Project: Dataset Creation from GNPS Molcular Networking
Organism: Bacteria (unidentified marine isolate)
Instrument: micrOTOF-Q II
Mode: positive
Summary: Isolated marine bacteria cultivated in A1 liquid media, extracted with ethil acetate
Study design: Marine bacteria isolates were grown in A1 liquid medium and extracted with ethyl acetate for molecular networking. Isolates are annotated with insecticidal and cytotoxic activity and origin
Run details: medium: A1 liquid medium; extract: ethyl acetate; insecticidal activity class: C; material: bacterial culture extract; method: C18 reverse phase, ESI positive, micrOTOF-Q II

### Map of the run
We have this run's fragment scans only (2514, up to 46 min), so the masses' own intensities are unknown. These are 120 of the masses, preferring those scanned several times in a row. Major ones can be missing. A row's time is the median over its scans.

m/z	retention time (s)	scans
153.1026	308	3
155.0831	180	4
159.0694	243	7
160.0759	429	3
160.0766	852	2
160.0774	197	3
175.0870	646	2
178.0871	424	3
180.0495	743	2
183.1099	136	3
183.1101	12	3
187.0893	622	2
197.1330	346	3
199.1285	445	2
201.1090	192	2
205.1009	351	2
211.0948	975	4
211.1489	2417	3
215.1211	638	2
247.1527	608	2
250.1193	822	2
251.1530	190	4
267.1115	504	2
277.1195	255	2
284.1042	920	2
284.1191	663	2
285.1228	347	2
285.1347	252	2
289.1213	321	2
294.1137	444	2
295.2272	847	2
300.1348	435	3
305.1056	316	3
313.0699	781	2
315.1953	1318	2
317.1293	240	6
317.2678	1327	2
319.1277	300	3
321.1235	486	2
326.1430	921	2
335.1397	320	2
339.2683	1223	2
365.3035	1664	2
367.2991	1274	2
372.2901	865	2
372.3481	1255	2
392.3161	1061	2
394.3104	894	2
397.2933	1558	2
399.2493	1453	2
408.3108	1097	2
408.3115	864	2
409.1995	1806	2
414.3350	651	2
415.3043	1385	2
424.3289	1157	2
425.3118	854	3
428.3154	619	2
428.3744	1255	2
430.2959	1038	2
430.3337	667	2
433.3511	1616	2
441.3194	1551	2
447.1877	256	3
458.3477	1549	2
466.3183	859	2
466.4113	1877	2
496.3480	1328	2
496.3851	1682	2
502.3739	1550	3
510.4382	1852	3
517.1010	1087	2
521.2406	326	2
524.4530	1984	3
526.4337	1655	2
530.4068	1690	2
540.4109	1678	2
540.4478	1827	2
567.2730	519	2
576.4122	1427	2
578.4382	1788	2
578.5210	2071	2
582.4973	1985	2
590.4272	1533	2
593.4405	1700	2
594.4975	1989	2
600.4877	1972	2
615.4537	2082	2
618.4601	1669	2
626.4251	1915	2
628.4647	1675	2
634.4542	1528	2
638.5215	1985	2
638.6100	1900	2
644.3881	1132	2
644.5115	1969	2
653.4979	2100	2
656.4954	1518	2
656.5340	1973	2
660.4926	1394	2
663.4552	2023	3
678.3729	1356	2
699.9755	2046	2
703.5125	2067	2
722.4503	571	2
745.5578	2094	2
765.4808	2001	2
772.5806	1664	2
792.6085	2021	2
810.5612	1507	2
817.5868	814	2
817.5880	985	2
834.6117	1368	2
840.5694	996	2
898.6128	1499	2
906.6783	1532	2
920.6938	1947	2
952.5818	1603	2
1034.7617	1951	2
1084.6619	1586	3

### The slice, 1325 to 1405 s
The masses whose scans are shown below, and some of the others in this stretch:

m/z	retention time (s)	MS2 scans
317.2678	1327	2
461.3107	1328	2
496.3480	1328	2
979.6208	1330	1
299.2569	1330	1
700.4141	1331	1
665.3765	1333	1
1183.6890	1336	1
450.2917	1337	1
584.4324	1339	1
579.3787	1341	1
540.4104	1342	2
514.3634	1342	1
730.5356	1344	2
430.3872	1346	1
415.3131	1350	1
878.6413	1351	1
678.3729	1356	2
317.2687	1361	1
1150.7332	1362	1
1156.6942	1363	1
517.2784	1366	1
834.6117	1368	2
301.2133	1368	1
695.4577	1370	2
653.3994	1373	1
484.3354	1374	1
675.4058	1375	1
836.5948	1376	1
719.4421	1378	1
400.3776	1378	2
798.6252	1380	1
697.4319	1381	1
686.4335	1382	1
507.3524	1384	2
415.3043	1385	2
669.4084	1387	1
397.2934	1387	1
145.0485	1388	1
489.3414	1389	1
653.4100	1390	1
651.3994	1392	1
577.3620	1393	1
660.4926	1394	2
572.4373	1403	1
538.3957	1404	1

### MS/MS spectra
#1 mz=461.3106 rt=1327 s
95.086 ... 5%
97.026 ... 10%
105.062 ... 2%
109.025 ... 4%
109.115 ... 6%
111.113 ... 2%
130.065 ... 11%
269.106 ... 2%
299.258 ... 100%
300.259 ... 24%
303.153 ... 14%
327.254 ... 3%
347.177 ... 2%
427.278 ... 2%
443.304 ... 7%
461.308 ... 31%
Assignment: Small ions: 130.065 C9H8N+. No confident formula. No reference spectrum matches.

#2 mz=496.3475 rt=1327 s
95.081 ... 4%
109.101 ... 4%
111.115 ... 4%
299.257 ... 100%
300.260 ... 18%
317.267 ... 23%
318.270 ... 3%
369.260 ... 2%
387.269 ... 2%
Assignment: Likely the lipid MGMG 15:0 (C24H46O9, [M+NH4]+). (p = 0.78).
Peak formulas, by exact mass: m/z 109.101 C8H13+; m/z 299.257 C18H35O3+; m/z 317.267 C18H37O4+

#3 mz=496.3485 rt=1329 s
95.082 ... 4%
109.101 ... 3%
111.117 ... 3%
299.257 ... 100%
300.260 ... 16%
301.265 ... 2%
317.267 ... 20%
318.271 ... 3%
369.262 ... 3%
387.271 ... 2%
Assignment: Likely the lipid MGMG 15:0 (C24H46O9, [M+NH4]+). (p = 0.78).
Peak formulas, by exact mass: m/z 299.257 C18H35O3+; m/z 317.267 C18H37O4+

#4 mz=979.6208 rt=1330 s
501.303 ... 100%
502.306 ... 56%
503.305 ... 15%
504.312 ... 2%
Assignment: Comes out with scan 2, and the two masses fit one molecule, C24H46O9, as [M+NH4]+ there and [2M+Na]+ here. Likely the lipid MGMG 15:0 (C24H46O9, [2M+Na]+). Another ion of the same compound would help confirm this. (p = 0.71).
Peak formulas, by exact mass: m/z 503.305 C22H47O12+

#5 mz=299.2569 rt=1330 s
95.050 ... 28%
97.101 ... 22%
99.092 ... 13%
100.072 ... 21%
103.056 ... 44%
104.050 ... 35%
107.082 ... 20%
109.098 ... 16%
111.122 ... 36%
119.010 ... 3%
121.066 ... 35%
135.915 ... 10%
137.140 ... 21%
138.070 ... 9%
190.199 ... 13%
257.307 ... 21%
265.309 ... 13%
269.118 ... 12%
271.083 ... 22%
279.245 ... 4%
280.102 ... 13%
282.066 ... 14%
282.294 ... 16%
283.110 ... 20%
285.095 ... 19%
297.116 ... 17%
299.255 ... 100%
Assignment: Small ions: 99.092 C5H11N2+, 97.101 C7H13+, 95.050 C6H7O+. No confident formula. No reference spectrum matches.

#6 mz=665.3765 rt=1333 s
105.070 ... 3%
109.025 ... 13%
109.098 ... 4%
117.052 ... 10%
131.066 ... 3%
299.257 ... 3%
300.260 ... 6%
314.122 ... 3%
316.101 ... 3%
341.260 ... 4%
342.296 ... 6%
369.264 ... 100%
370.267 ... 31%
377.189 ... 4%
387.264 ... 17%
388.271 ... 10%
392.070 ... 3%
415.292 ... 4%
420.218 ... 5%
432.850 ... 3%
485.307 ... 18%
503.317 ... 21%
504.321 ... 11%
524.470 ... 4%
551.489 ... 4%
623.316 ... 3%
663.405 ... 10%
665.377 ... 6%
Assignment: Precursor loses C6H10O5 to 503.317, C6H12O6 to 485.307. No confident formula. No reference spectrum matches.

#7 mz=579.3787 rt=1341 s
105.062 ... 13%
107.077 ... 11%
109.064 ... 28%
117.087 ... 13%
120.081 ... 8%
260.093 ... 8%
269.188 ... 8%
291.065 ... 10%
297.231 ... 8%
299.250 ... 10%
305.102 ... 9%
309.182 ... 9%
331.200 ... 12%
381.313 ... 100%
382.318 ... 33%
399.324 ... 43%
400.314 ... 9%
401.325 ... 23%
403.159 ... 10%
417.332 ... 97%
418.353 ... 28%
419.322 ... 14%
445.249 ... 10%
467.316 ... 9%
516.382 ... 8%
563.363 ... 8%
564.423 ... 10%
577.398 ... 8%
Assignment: Small ions: 120.081 C8H10N+. No confident formula. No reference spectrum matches.

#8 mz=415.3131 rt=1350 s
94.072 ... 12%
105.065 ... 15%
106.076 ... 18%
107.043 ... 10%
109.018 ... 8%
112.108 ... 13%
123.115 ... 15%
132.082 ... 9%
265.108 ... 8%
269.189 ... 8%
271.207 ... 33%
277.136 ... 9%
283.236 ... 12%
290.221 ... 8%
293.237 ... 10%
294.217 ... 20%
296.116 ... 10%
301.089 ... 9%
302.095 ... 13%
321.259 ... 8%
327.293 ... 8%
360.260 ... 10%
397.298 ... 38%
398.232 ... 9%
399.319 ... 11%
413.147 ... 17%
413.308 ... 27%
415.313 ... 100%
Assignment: Precursor loses H2O to 397.298. Small ions: 105.065 C3H9N2O2+. No confident formula. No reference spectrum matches.

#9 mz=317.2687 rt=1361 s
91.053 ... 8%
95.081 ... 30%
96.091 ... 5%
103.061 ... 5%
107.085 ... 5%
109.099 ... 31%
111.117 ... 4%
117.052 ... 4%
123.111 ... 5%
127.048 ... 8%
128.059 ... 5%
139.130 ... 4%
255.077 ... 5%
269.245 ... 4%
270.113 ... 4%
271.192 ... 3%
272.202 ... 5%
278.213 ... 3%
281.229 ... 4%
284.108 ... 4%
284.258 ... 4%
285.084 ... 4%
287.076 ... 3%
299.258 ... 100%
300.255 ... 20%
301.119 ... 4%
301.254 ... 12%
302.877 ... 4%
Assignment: Ion C18H37O4+, likely [M+H]+ of C18H36O4; structure open. (p = 0.92).
Peak formulas, by exact mass: m/z 91.053 C7H7+; m/z 107.085 C8H11+; m/z 299.258 C18H35O3+

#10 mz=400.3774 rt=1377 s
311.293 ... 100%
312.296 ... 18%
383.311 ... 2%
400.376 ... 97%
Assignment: Ion formula C24H50NO3+; adduct and structure open. (p = 0.99).
Structure candidates for C24H50NO3 [M]+, most likely first: 2-hydroxyethyl-dimethyl-(2-octadecanoyloxyethyl)azanium, CCCCCCCCCCCCCCCCCC(=O)OCC[N+](C)(C)CCO: 0.46; other: 0.54
Peak formulas, by exact mass: m/z 311.293 C20H39O2+; m/z 400.376 precursor

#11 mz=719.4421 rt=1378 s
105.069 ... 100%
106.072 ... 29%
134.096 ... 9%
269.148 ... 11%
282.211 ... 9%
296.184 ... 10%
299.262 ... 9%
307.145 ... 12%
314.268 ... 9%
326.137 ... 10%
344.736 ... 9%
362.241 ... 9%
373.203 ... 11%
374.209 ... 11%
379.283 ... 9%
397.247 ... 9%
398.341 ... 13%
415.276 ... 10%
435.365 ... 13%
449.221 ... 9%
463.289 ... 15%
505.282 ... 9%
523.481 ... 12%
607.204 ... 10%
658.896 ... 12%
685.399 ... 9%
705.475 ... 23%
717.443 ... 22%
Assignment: Small ions: 134.096 C9H12N+, 105.069 C8H9+. No confident formula. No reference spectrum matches.

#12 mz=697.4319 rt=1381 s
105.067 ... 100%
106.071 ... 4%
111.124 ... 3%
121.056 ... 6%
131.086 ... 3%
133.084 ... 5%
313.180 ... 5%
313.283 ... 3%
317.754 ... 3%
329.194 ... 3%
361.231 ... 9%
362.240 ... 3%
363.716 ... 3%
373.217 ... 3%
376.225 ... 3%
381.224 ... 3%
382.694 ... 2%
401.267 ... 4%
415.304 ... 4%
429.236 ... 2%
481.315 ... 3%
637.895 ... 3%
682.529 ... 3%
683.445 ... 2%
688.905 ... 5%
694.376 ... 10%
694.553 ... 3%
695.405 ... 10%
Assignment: Tentative formulas, best first: C39H62NaO9+ 0.12. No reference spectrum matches.

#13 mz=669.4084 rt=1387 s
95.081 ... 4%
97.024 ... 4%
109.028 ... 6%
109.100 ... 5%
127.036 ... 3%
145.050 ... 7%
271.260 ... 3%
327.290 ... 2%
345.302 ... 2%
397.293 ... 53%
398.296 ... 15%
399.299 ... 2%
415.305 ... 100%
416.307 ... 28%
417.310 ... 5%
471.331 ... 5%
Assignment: Tentative composition C32H61O14+.
Peak formulas, by exact mass: m/z 109.028 C6H5O2+; m/z 109.100 C8H13+; m/z 397.293 C23H41O5+; m/z 415.305 C23H43O6+; m/z 471.331 C26H47O7+

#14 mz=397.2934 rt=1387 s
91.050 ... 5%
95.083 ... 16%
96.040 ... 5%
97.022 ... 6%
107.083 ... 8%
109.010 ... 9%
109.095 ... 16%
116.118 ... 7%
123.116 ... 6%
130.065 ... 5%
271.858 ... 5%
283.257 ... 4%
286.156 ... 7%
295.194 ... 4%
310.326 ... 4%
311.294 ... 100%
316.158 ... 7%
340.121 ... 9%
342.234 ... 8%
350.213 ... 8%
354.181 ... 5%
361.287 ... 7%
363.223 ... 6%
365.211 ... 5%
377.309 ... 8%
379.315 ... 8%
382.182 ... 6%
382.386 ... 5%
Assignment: Small ions: 123.116 C9H15+, 116.118 C5H14N3+. No confident formula. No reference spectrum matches.

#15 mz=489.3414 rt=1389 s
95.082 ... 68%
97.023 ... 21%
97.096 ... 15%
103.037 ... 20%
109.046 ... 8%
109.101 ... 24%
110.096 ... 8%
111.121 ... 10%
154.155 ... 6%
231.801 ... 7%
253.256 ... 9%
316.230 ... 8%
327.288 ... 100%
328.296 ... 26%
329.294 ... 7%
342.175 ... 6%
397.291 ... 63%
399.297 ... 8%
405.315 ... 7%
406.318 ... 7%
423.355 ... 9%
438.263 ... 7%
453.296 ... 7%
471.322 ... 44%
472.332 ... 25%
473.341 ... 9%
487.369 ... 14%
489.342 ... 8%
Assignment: Small ions: 110.096 C7H12N+, 109.101 C8H13+. No confident formula. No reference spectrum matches.

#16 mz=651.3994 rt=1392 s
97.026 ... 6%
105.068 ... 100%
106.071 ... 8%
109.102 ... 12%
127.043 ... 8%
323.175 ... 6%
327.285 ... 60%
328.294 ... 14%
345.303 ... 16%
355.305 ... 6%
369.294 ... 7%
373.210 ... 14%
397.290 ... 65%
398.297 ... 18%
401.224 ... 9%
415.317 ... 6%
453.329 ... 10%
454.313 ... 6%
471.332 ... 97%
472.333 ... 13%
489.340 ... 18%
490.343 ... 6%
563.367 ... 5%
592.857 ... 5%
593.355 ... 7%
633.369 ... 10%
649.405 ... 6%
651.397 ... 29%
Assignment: Precursor loses C6H10O5 to 489.340, C6H12O6 to 471.332. Small ions: 109.102 C8H13+. No confident formula. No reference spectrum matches.

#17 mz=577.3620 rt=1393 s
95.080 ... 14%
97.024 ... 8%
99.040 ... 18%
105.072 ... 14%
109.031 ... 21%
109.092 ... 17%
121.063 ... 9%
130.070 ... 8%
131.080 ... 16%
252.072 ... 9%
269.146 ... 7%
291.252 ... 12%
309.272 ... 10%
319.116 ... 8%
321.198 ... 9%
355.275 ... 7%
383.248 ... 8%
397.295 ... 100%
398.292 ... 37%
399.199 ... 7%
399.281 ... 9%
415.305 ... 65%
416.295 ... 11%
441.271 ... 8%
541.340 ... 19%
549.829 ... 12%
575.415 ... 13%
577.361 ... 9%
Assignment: Precursor loses C6H10O5 to 415.305, C6H12O6 to 397.295. Small ions: 131.080 C5H11N2O2+. No confident formula. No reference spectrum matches.

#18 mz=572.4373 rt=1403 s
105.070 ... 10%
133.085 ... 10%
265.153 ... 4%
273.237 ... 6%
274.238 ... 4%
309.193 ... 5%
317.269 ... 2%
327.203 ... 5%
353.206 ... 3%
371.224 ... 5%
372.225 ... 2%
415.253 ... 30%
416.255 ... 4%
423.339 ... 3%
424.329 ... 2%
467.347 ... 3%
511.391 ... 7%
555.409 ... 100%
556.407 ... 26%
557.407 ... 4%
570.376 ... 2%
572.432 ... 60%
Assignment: Ion formula C28H62NO10+; adduct and structure open. (p = 0.95).
Peak formulas, by exact mass: m/z 105.070 C8H9+; m/z 133.085 C6H13O3+; m/z 327.203 C14H31O8+; m/z 371.224 C16H35O9+; m/z 415.253 C18H39O10+; m/z 555.409 C28H59O10+; m/z 556.407 C27H58NO10+; m/z 572.432 precursor

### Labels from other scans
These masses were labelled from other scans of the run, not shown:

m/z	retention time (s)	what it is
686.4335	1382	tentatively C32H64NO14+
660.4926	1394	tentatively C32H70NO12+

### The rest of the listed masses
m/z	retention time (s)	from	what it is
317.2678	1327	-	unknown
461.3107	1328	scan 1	unknown
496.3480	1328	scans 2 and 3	likely MGMG 15:0, C24H46O9 [M+NH4]+
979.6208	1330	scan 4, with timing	probably [2M+Na]+ of the molecule that gives 496.3480 (likely MGMG 15:0)
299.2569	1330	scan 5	unknown
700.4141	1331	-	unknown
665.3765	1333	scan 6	unknown
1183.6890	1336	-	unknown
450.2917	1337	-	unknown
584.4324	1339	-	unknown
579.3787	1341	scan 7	unknown
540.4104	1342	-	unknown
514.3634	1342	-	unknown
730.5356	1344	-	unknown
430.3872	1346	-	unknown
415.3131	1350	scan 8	unknown
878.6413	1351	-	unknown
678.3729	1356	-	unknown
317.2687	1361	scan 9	probably C18H36O4 [M+H]+
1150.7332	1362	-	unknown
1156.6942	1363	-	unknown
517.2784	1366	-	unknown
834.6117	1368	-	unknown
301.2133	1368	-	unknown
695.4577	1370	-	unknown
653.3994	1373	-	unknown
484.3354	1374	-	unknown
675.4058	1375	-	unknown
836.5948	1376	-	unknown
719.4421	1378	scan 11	unknown
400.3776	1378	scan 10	C24H50NO3+
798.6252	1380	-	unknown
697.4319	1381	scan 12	unknown
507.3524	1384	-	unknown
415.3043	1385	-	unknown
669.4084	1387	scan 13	tentatively C32H61O14+
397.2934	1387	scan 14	unknown
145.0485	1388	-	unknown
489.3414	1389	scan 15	unknown
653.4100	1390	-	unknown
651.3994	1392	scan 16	unknown
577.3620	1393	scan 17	unknown
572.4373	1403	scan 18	C28H62NO10+
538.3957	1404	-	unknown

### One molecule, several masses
- At 1328 s, 2 masses probably come from one molecule, likely MGMG 15:0 (C24H46O9): 496.3480 [M+NH4]+ and 979.6208 [2M+Na]+.